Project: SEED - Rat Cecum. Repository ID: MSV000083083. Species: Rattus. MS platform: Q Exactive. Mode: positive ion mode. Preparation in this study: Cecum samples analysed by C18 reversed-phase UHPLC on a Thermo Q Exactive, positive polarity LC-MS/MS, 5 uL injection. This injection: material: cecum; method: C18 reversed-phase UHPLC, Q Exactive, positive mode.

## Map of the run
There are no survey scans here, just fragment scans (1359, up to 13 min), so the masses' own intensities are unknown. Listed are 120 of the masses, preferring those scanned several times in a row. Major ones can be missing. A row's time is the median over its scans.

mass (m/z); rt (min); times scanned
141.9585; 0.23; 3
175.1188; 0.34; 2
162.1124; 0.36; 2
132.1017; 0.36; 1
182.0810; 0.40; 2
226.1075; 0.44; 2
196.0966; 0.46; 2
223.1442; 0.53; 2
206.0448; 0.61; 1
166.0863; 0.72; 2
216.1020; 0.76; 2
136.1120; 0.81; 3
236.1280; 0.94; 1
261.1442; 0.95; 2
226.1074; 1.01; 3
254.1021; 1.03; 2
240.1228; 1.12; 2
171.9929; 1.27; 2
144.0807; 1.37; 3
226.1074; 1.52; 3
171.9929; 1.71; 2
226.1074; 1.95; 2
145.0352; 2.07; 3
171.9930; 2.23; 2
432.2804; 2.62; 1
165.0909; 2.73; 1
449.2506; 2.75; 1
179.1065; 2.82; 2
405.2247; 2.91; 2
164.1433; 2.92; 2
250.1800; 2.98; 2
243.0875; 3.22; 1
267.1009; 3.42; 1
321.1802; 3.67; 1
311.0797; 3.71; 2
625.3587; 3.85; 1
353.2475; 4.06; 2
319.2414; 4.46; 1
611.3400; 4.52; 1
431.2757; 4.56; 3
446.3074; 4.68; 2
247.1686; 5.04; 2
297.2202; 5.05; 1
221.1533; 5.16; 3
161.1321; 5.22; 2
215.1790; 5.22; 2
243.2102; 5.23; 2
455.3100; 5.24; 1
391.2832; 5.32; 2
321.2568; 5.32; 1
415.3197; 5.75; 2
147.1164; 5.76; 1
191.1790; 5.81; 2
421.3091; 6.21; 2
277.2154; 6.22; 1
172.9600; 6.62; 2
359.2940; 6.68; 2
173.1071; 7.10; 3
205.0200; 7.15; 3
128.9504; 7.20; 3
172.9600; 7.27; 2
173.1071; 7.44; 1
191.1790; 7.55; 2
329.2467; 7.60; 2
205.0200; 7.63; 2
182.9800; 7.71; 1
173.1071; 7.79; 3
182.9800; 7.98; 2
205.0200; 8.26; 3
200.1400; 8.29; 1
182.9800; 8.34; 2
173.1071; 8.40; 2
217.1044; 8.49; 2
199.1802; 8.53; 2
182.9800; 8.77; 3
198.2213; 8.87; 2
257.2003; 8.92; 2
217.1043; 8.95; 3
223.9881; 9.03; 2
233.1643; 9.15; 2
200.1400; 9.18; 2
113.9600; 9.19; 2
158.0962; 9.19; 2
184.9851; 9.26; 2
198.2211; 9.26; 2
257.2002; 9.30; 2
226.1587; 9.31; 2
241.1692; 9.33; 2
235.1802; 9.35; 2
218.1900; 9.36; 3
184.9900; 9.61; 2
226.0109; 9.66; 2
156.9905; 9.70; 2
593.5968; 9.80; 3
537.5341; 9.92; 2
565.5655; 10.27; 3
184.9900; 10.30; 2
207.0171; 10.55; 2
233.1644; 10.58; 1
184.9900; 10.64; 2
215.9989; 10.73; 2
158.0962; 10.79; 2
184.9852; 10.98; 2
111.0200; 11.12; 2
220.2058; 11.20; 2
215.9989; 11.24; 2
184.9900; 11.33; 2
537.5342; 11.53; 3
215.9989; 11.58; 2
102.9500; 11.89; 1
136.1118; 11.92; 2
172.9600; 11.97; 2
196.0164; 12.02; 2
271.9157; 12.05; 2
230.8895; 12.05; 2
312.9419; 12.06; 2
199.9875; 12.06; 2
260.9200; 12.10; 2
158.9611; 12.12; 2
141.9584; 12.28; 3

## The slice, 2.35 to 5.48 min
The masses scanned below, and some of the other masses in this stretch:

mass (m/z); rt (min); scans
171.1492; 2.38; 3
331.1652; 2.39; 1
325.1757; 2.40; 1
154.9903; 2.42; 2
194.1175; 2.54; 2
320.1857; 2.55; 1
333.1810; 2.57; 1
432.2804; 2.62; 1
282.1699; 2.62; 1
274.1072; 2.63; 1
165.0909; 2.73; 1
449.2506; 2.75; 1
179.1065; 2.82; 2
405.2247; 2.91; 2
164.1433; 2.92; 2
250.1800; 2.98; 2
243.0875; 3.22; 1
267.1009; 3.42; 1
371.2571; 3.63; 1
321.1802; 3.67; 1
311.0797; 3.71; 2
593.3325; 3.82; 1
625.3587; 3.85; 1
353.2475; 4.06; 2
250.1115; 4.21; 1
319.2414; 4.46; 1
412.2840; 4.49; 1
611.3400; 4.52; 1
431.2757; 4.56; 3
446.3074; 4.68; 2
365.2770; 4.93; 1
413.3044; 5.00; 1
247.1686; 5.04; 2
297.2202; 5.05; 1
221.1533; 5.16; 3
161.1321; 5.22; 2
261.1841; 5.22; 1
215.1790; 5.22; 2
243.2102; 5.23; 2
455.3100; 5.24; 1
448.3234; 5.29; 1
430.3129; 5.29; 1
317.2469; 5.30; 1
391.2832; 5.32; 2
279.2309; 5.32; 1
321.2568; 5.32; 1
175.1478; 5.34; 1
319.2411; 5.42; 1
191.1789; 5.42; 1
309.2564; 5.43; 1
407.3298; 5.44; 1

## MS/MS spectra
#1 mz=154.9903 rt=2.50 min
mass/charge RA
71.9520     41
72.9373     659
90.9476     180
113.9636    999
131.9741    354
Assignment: Reads as inorganic or metal-containing ion.

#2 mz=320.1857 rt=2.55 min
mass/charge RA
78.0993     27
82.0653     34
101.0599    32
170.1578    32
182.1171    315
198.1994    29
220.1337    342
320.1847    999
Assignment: Likely formula C18H25NO4 ([M+H]+, ion C18H26NO4+). This scan alone may not settle the call.
Candidates for C18H25NO4 [M+H]+, with the chance of each: Cc1ccc(CC2(C(=O)O)CCCN2C(=O)OC(C)(C)C)cc1 0.09 | CC(C)(C)OC(=O)N1CCCCC1C(C(=O)O)c1ccccc1 0.04 | none of these 0.87
Peak formulas, by exact mass: 82.0653 C5H8N+ | 101.0599 C5H9O2+ | 182.1171 C10H16NO2+ | 220.1337 C13H18NO2+ | 320.1847 C18H26NO4+ precursor

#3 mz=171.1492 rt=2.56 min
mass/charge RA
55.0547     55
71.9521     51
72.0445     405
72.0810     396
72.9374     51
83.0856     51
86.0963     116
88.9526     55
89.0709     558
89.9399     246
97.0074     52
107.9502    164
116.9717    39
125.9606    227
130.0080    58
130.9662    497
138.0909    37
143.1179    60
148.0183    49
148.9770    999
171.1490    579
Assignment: Ion formula probably C9H19N2O+.

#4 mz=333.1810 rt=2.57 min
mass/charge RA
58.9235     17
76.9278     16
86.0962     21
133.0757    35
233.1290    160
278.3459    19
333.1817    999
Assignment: Likely formula C18H24N2O4 ([M+H]+, ion C18H25N2O4+). This scan alone may not settle the call.
Peak formulas, by exact mass: 86.0962 C5H12N+ | 133.0757 C8H9N2+ | 233.1290 C13H17N2O2+ | 333.1817 C18H25N2O4+ precursor

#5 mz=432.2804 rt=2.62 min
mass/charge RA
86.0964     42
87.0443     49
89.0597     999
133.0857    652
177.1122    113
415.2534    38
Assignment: [M+NH4]+ of C18H38O10, probably Nonaethylene glycol, OCCOCCOCCOCCOCCOCCOCCOCCOCCO. Class: Organooxygen compounds.
Candidates for C18H38O10 [M+NH4]+, with the chance of each: Nonaethylene glycol, OCCOCCOCCOCCOCCOCCOCCOCCOCCO 0.87 | none of these 0.13
Peak formulas, by exact mass: 87.0443 C4H7O2+ | 89.0597 C4H9O2+ | 133.0857 C6H13O3+ | 177.1122 C8H17O4+

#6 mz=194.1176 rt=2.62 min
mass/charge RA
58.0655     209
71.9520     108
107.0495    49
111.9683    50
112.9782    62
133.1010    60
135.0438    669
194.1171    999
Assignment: Tentatively (4-carboxyphenyl)methyl-trimethylazanium, C[N+](C)(C)Cc1ccc(C(=O)O)cc1 (C11H16NO2, [M]+).
Candidates for C11H16NO2 [M]+, with the chance of each: (4-carboxyphenyl)methyl-trimethylazanium, C[N+](C)(C)Cc1ccc(C(=O)O)cc1 0.57 | (3-carboxyphenyl)methyl-trimethylazanium, C[N+](C)(C)Cc1cccc(C(=O)O)c1 0.06 | none of these 0.37
Peak formulas, by exact mass: 58.0655 C3H8N+ | 107.0495 C7H7O+ (C4H9NO lost) | 133.1010 C10H13+ (CH3NO2 lost) | 135.0438 C8H7O2+ (C3H9N lost) | 194.1171 C11H16NO2+ precursor

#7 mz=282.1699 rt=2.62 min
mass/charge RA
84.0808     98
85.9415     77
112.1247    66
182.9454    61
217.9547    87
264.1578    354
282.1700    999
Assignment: Likely formula C15H23NO4 ([M+H]+, ion C15H24NO4+).

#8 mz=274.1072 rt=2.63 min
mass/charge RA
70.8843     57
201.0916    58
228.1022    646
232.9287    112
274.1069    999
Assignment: Ion formula probably C15H16NO4+.
Peak formulas, by exact mass: 201.0916 C13H13O2+ (C2H3NO2 lost) | 228.1022 C14H14NO2+ (CH2O2 lost) | 274.1069 C15H16NO4+ precursor

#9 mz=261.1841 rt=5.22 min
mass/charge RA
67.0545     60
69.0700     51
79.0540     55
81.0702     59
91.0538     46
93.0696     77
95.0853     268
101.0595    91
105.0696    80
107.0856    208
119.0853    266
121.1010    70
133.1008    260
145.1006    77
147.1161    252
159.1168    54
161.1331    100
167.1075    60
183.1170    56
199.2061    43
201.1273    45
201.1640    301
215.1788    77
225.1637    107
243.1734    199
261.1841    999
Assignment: The ion is C17H25O2+.
Peak formulas, by exact mass: 67.0545 C5H7+ | 69.0700 C5H9+ | 79.0540 C6H7+ | 81.0702 C6H9+ | 91.0538 C7H7+ | 93.0696 C7H9+ | 95.0853 C7H11+ | 101.0595 C5H9O2+ | 105.0696 C8H9+ | 107.0856 C8H11+ | 119.0853 C9H11+ | 121.1010 C9H13+ | 133.1008 C10H13+ | 145.1006 C11H13+ | 147.1161 C11H15+ | 159.1168 C12H15+ | 161.1331 C12H17+ | 183.1170 C14H15+ | 201.1273 C14H17O+ (C3H8O lost) | 201.1640 C15H21+ (C2H4O2 lost) | 215.1788 C16H23+ (CH2O2 lost) | 225.1637 C17H21+ (2 H2O lost) | 243.1734 C17H23O+ (H2O lost) | 261.1841 C17H25O2+ precursor

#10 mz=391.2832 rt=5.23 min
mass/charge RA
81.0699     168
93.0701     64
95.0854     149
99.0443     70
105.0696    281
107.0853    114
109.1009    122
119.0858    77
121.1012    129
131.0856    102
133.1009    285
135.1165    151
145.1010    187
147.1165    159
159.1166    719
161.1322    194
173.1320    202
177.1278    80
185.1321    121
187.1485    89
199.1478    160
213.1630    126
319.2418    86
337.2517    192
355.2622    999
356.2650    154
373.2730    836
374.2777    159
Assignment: Likely formula C24H38O4 ([M+H]+, ion C24H39O4+). Class: Steroids and steroid derivatives.
Candidates for C24H38O4 [M+H]+, with the chance of each: CC(CCC(=O)O)C1CCC2C3CC(=O)C4CC(O)CCC4(C)C3CCC12C 0.09 | 3beta,7beta-Dihydroxychol-5-en-24-oic Acid, CC(CCC(=O)O)C1CCC2C3C(O)C=C4CC(O)CCC4(C)C3CCC12C 0.05 | none of these 0.86
Peak formulas, by exact mass: 81.0699 C6H9+ | 93.0701 C7H9+ | 95.0854 C7H11+ | 99.0443 C5H7O2+ | 105.0696 C8H9+ | 107.0853 C8H11+ | 109.1009 C8H13+ | 119.0858 C9H11+ | 121.1012 C9H13+ | 131.0856 C10H11+ | 133.1009 C10H13+ | 135.1165 C10H15+ | 145.1010 C11H13+ | 147.1165 C11H15+ | 159.1166 C12H15+ | 161.1322 C12H17+ | 173.1320 C13H17+ | 177.1278 C12H17O+ | 185.1321 C14H17+ | 187.1485 C14H19+ | 199.1478 C15H19+ | 213.1630 C16H21+ | 319.2418 C24H31+ | 337.2517 C24H33O+ (3 H2O lost) | 355.2622 C24H35O2+ (2 H2O lost) | 373.2730 C24H37O3+ (H2O lost)

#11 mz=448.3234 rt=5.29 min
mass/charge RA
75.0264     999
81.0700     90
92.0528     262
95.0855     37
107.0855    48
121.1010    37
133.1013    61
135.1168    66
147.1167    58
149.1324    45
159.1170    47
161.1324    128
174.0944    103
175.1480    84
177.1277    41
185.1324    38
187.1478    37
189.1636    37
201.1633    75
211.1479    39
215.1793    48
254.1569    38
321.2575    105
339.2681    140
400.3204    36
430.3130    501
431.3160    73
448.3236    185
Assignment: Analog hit: Met-HDCA | CSCCC(NC(=O)CCC(C)C1CCC2C3CC(O)C4CC(O)CCC4(C)C3CCC12C)C(=O)O | [M+H-H2O]+ | delta -58.0055 | -C2H2O2. That gives C27H46NO2S+. The link is tentative.
Peak formulas, by exact mass: 75.0264 C3H7S+ | 81.0700 C6H9+ | 92.0528 C3H10NS+ | 95.0855 C7H11+ | 107.0855 C8H11+ | 121.1010 C9H13+ | 133.1013 C10H13+ | 135.1168 C10H15+ | 147.1167 C11H15+ | 149.1324 C11H17+ | 159.1170 C12H15+ | 161.1324 C12H17+ | 174.0944 C8H16NOS+ | 175.1480 C13H19+ | 177.1277 C12H17O+ | 185.1324 C14H17+ | 187.1478 C14H19+ | 189.1636 C14H21+ | 201.1633 C15H21+ | 211.1479 C16H19+ | 215.1793 C16H23+ | 321.2575 C24H33+ | 339.2681 C24H35O+ | 400.3204 C26H42NO2+ (CH4S lost) | 430.3130 C27H44NOS+ (H2O lost) | 448.3236 C27H46NO2S+ precursor

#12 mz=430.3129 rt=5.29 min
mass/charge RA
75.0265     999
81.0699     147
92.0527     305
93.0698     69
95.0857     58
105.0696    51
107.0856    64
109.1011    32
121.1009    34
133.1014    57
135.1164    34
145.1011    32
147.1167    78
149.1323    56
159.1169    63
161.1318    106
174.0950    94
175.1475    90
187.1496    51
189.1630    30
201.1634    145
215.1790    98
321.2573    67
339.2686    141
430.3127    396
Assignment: Ion formula probably C27H44NOS+.
Peak formulas, by exact mass: 75.0265 C3H7S+ | 81.0699 C6H9+ | 92.0527 C3H10NS+ | 93.0698 C7H9+ | 95.0857 C7H11+ | 105.0696 C8H9+ | 107.0856 C8H11+ | 133.1014 C10H13+ | 147.1167 C11H15+ | 149.1323 C11H17+ | 159.1169 C12H15+ | 161.1318 C12H17+ | 174.0950 C8H16NOS+ | 175.1475 C13H19+ | 201.1634 C15H21+ | 215.1790 C16H23+ | 321.2573 C24H33+ | 339.2686 C24H35O+ (C3H9NS lost) | 430.3127 C27H44NOS+ precursor

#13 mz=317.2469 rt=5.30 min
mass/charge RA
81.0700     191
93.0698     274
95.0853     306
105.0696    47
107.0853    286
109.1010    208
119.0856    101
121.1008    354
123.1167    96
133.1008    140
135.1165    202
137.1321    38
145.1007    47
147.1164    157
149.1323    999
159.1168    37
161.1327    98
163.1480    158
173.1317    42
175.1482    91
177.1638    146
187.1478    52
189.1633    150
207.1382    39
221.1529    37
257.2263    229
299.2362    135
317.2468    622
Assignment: The ion is C21H33O2+.
Peak formulas, by exact mass: 81.0700 C6H9+ | 93.0698 C7H9+ | 95.0853 C7H11+ | 105.0696 C8H9+ | 107.0853 C8H11+ | 109.1010 C8H13+ | 119.0856 C9H11+ | 121.1008 C9H13+ | 123.1167 C9H15+ | 133.1008 C10H13+ | 135.1165 C10H15+ | 145.1007 C11H13+ | 147.1164 C11H15+ | 149.1323 C11H17+ | 161.1327 C12H17+ | 163.1480 C12H19+ | 173.1317 C13H17+ | 175.1482 C13H19+ | 177.1638 C13H21+ | 187.1478 C14H19+ | 189.1633 C14H21+ | 257.2263 C19H29+ (C2H4O2 lost) | 299.2362 C21H31O+ (H2O lost) | 317.2468 C21H33O2+ precursor

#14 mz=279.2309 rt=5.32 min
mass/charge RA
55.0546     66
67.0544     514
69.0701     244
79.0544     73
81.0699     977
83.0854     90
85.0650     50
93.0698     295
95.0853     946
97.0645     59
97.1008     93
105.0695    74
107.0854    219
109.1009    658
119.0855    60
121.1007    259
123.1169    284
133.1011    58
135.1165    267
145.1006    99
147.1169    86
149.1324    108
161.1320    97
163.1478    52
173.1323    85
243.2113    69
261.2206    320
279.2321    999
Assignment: The ion is C18H31O2+. Class: Fatty Acyls.
Peak formulas, by exact mass: 55.0546 C4H7+ | 67.0544 C5H7+ | 69.0701 C5H9+ | 79.0544 C6H7+ | 81.0699 C6H9+ | 83.0854 C6H11+ | 85.0650 C5H9O+ | 93.0698 C7H9+ | 95.0853 C7H11+ | 97.0645 C6H9O+ | 97.1008 C7H13+ | 105.0695 C8H9+ | 107.0854 C8H11+ | 109.1009 C8H13+ | 119.0855 C9H11+ | 121.1007 C9H13+ | 123.1169 C9H15+ | 133.1011 C10H13+ | 135.1165 C10H15+ | 145.1006 C11H13+ | 147.1169 C11H15+ | 149.1324 C11H17+ | 161.1320 C12H17+ | 163.1478 C12H19+ | 243.2113 C18H27+ (2 H2O lost) | 261.2206 C18H29O+ (H2O lost) | 279.2321 C18H31O2+ precursor

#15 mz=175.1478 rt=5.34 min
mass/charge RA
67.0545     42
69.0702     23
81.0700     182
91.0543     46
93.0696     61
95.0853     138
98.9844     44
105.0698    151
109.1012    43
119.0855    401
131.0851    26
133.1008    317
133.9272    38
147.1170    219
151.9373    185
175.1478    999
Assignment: The ion is C13H19+.
Peak formulas, by exact mass: 67.0545 C5H7+ | 69.0702 C5H9+ | 81.0700 C6H9+ (C7H10 lost) | 91.0543 C7H7+ (C6H12 lost) | 93.0696 C7H9+ (C6H10 lost) | 95.0853 C7H11+ (C6H8 lost) | 105.0698 C8H9+ (C5H10 lost) | 109.1012 C8H13+ (C5H6 lost) | 119.0855 C9H11+ (C4H8 lost) | 131.0851 C10H11+ (C3H8 lost) | 133.1008 C10H13+ (C3H6 lost) | 147.1170 C11H15+ (C2H4 lost) | 175.1478 C13H19+ precursor

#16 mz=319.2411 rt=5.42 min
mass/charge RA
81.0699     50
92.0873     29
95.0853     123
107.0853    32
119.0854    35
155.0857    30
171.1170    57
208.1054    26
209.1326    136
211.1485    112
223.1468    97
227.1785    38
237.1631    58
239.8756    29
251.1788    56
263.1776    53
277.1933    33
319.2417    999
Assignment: The ion is C24H31+.
Peak formulas, by exact mass: 81.0699 C6H9+ | 95.0853 C7H11+ | 107.0853 C8H11+ | 119.0854 C9H11+ | 155.0857 C12H11+ | 171.1170 C13H15+ | 209.1326 C16H17+ | 211.1485 C16H19+ | 223.1468 C17H19+ (C7H12 lost) | 227.1785 C17H23+ (C7H8 lost) | 237.1631 C18H21+ (C6H10 lost) | 251.1788 C19H23+ (C5H8 lost) | 319.2417 C24H31+ precursor

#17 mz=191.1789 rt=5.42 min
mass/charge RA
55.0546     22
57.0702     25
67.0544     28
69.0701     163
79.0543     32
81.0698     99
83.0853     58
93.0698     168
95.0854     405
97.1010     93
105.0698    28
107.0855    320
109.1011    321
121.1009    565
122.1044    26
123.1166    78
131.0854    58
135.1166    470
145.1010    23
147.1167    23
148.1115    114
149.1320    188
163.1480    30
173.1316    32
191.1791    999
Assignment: The ion is C14H23+.
Peak formulas, by exact mass: 57.0702 C4H9+ | 67.0544 C5H7+ | 69.0701 C5H9+ | 79.0543 C6H7+ | 81.0698 C6H9+ | 83.0853 C6H11+ | 93.0698 C7H9+ (C7H14 lost) | 95.0854 C7H11+ (C7H12 lost) | 97.1010 C7H13+ (C7H10 lost) | 105.0698 C8H9+ (C6H14 lost) | 107.0855 C8H11+ (C6H12 lost) | 109.1011 C8H13+ (C6H10 lost) | 121.1009 C9H13+ (C5H10 lost) | 123.1166 C9H15+ (C5H8 lost) | 135.1166 C10H15+ (C4H8 lost) | 147.1167 C11H15+ (C3H8 lost) | 149.1320 C11H17+ (C3H6 lost) | 163.1480 C12H19+ (C2H4 lost) | 191.1791 C14H23+ precursor

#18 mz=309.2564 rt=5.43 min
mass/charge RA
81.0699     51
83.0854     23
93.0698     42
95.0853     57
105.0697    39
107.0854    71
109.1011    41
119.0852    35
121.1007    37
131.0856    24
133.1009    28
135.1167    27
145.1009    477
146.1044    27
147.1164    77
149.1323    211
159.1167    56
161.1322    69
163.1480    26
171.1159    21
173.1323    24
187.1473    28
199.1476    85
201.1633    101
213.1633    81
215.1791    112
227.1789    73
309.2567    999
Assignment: The ion is C23H33+. May be an in-source fragment.
Peak formulas, by exact mass: 81.0699 C6H9+ | 83.0854 C6H11+ | 93.0698 C7H9+ | 95.0853 C7H11+ | 105.0697 C8H9+ | 107.0854 C8H11+ | 109.1011 C8H13+ | 119.0852 C9H11+ | 121.1007 C9H13+ | 131.0856 C10H11+ | 133.1009 C10H13+ | 135.1167 C10H15+ | 145.1009 C11H13+ | 147.1164 C11H15+ | 149.1323 C11H17+ | 159.1167 C12H15+ | 161.1322 C12H17+ | 163.1480 C12H19+ | 171.1159 C13H15+ | 173.1323 C13H17+ | 187.1473 C14H19+ | 199.1476 C15H19+ | 201.1633 C15H21+ | 213.1633 C16H21+ (C7H12 lost) | 215.1791 C16H23+ (C7H10 lost) | 227.1789 C17H23+ (C6H10 lost) | 309.2567 C23H33+ precursor

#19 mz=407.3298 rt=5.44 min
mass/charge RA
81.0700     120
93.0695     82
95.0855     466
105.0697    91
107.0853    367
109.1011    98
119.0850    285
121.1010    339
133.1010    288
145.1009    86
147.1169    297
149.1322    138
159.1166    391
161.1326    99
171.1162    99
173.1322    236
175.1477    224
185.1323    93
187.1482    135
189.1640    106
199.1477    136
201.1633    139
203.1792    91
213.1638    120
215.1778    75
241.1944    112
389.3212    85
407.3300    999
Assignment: The ion is C29H43O+.
Peak formulas, by exact mass: 81.0700 C6H9+ | 93.0695 C7H9+ | 95.0855 C7H11+ | 105.0697 C8H9+ | 107.0853 C8H11+ | 109.1011 C8H13+ | 119.0850 C9H11+ | 121.1010 C9H13+ | 133.1010 C10H13+ | 145.1009 C11H13+ | 147.1169 C11H15+ | 149.1322 C11H17+ | 159.1166 C12H15+ | 161.1326 C12H17+ | 171.1162 C13H15+ | 173.1322 C13H17+ | 175.1477 C13H19+ | 185.1323 C14H17+ | 187.1482 C14H19+ | 189.1640 C14H21+ | 199.1477 C15H19+ | 201.1633 C15H21+ | 203.1792 C15H23+ | 213.1638 C16H21+ | 241.1944 C18H25+ | 389.3212 C29H41+ (H2O lost) | 407.3300 C29H43O+ precursor

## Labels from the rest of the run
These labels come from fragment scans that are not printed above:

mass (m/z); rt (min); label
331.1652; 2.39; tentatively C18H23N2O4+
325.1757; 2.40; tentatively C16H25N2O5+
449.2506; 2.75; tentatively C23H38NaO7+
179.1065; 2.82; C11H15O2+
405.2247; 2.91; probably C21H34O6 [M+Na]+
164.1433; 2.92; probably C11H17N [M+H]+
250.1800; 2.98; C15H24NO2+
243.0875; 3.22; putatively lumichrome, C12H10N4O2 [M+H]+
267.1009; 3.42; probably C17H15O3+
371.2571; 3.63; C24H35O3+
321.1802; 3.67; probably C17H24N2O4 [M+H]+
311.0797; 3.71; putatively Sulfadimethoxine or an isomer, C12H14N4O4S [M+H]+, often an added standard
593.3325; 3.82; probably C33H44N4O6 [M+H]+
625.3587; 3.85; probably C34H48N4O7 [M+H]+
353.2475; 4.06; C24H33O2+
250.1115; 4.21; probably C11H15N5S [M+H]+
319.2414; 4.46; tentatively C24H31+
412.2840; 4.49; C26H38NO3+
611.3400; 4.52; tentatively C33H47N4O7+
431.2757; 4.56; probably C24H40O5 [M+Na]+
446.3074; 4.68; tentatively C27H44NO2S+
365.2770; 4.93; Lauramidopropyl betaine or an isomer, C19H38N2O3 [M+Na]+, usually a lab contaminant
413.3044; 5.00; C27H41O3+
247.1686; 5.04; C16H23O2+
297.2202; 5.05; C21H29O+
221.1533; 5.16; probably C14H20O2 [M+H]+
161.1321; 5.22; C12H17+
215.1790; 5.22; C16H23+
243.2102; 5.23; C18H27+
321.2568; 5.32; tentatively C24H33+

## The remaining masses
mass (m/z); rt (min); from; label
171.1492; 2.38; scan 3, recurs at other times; tentatively C9H19N2O+ (perhaps background, or a peak's tail)
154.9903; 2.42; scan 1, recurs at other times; probably an inorganic or metal-containing ion (perhaps background, or a peak's tail)
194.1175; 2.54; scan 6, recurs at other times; tentatively (4-carboxyphenyl)methyl-trimethylazanium, C11H16NO2 [M]+, usually a lab contaminant (perhaps background, or a peak's tail)
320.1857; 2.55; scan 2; probably C18H25NO4 [M+H]+
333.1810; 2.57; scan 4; probably C18H24N2O4 [M+H]+
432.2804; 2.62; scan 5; likely Nonaethylene glycol, C18H38O10 [M+NH4]+, usually a lab contaminant
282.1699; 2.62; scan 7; probably C15H23NO4 [M+H]+
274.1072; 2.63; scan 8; tentatively C15H16NO4+
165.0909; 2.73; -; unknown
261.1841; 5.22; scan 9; C17H25O2+
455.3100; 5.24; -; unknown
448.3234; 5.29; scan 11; C27H46NO2S+
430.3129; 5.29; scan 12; tentatively C27H44NOS+
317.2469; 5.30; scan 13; C21H33O2+
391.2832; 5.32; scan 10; probably C24H38O4 [M+H]+
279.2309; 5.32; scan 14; C18H31O2+
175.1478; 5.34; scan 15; C13H19+
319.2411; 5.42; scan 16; C24H31+
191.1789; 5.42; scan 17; C14H23+
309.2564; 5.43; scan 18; probably C23H33+
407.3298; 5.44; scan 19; C29H43O+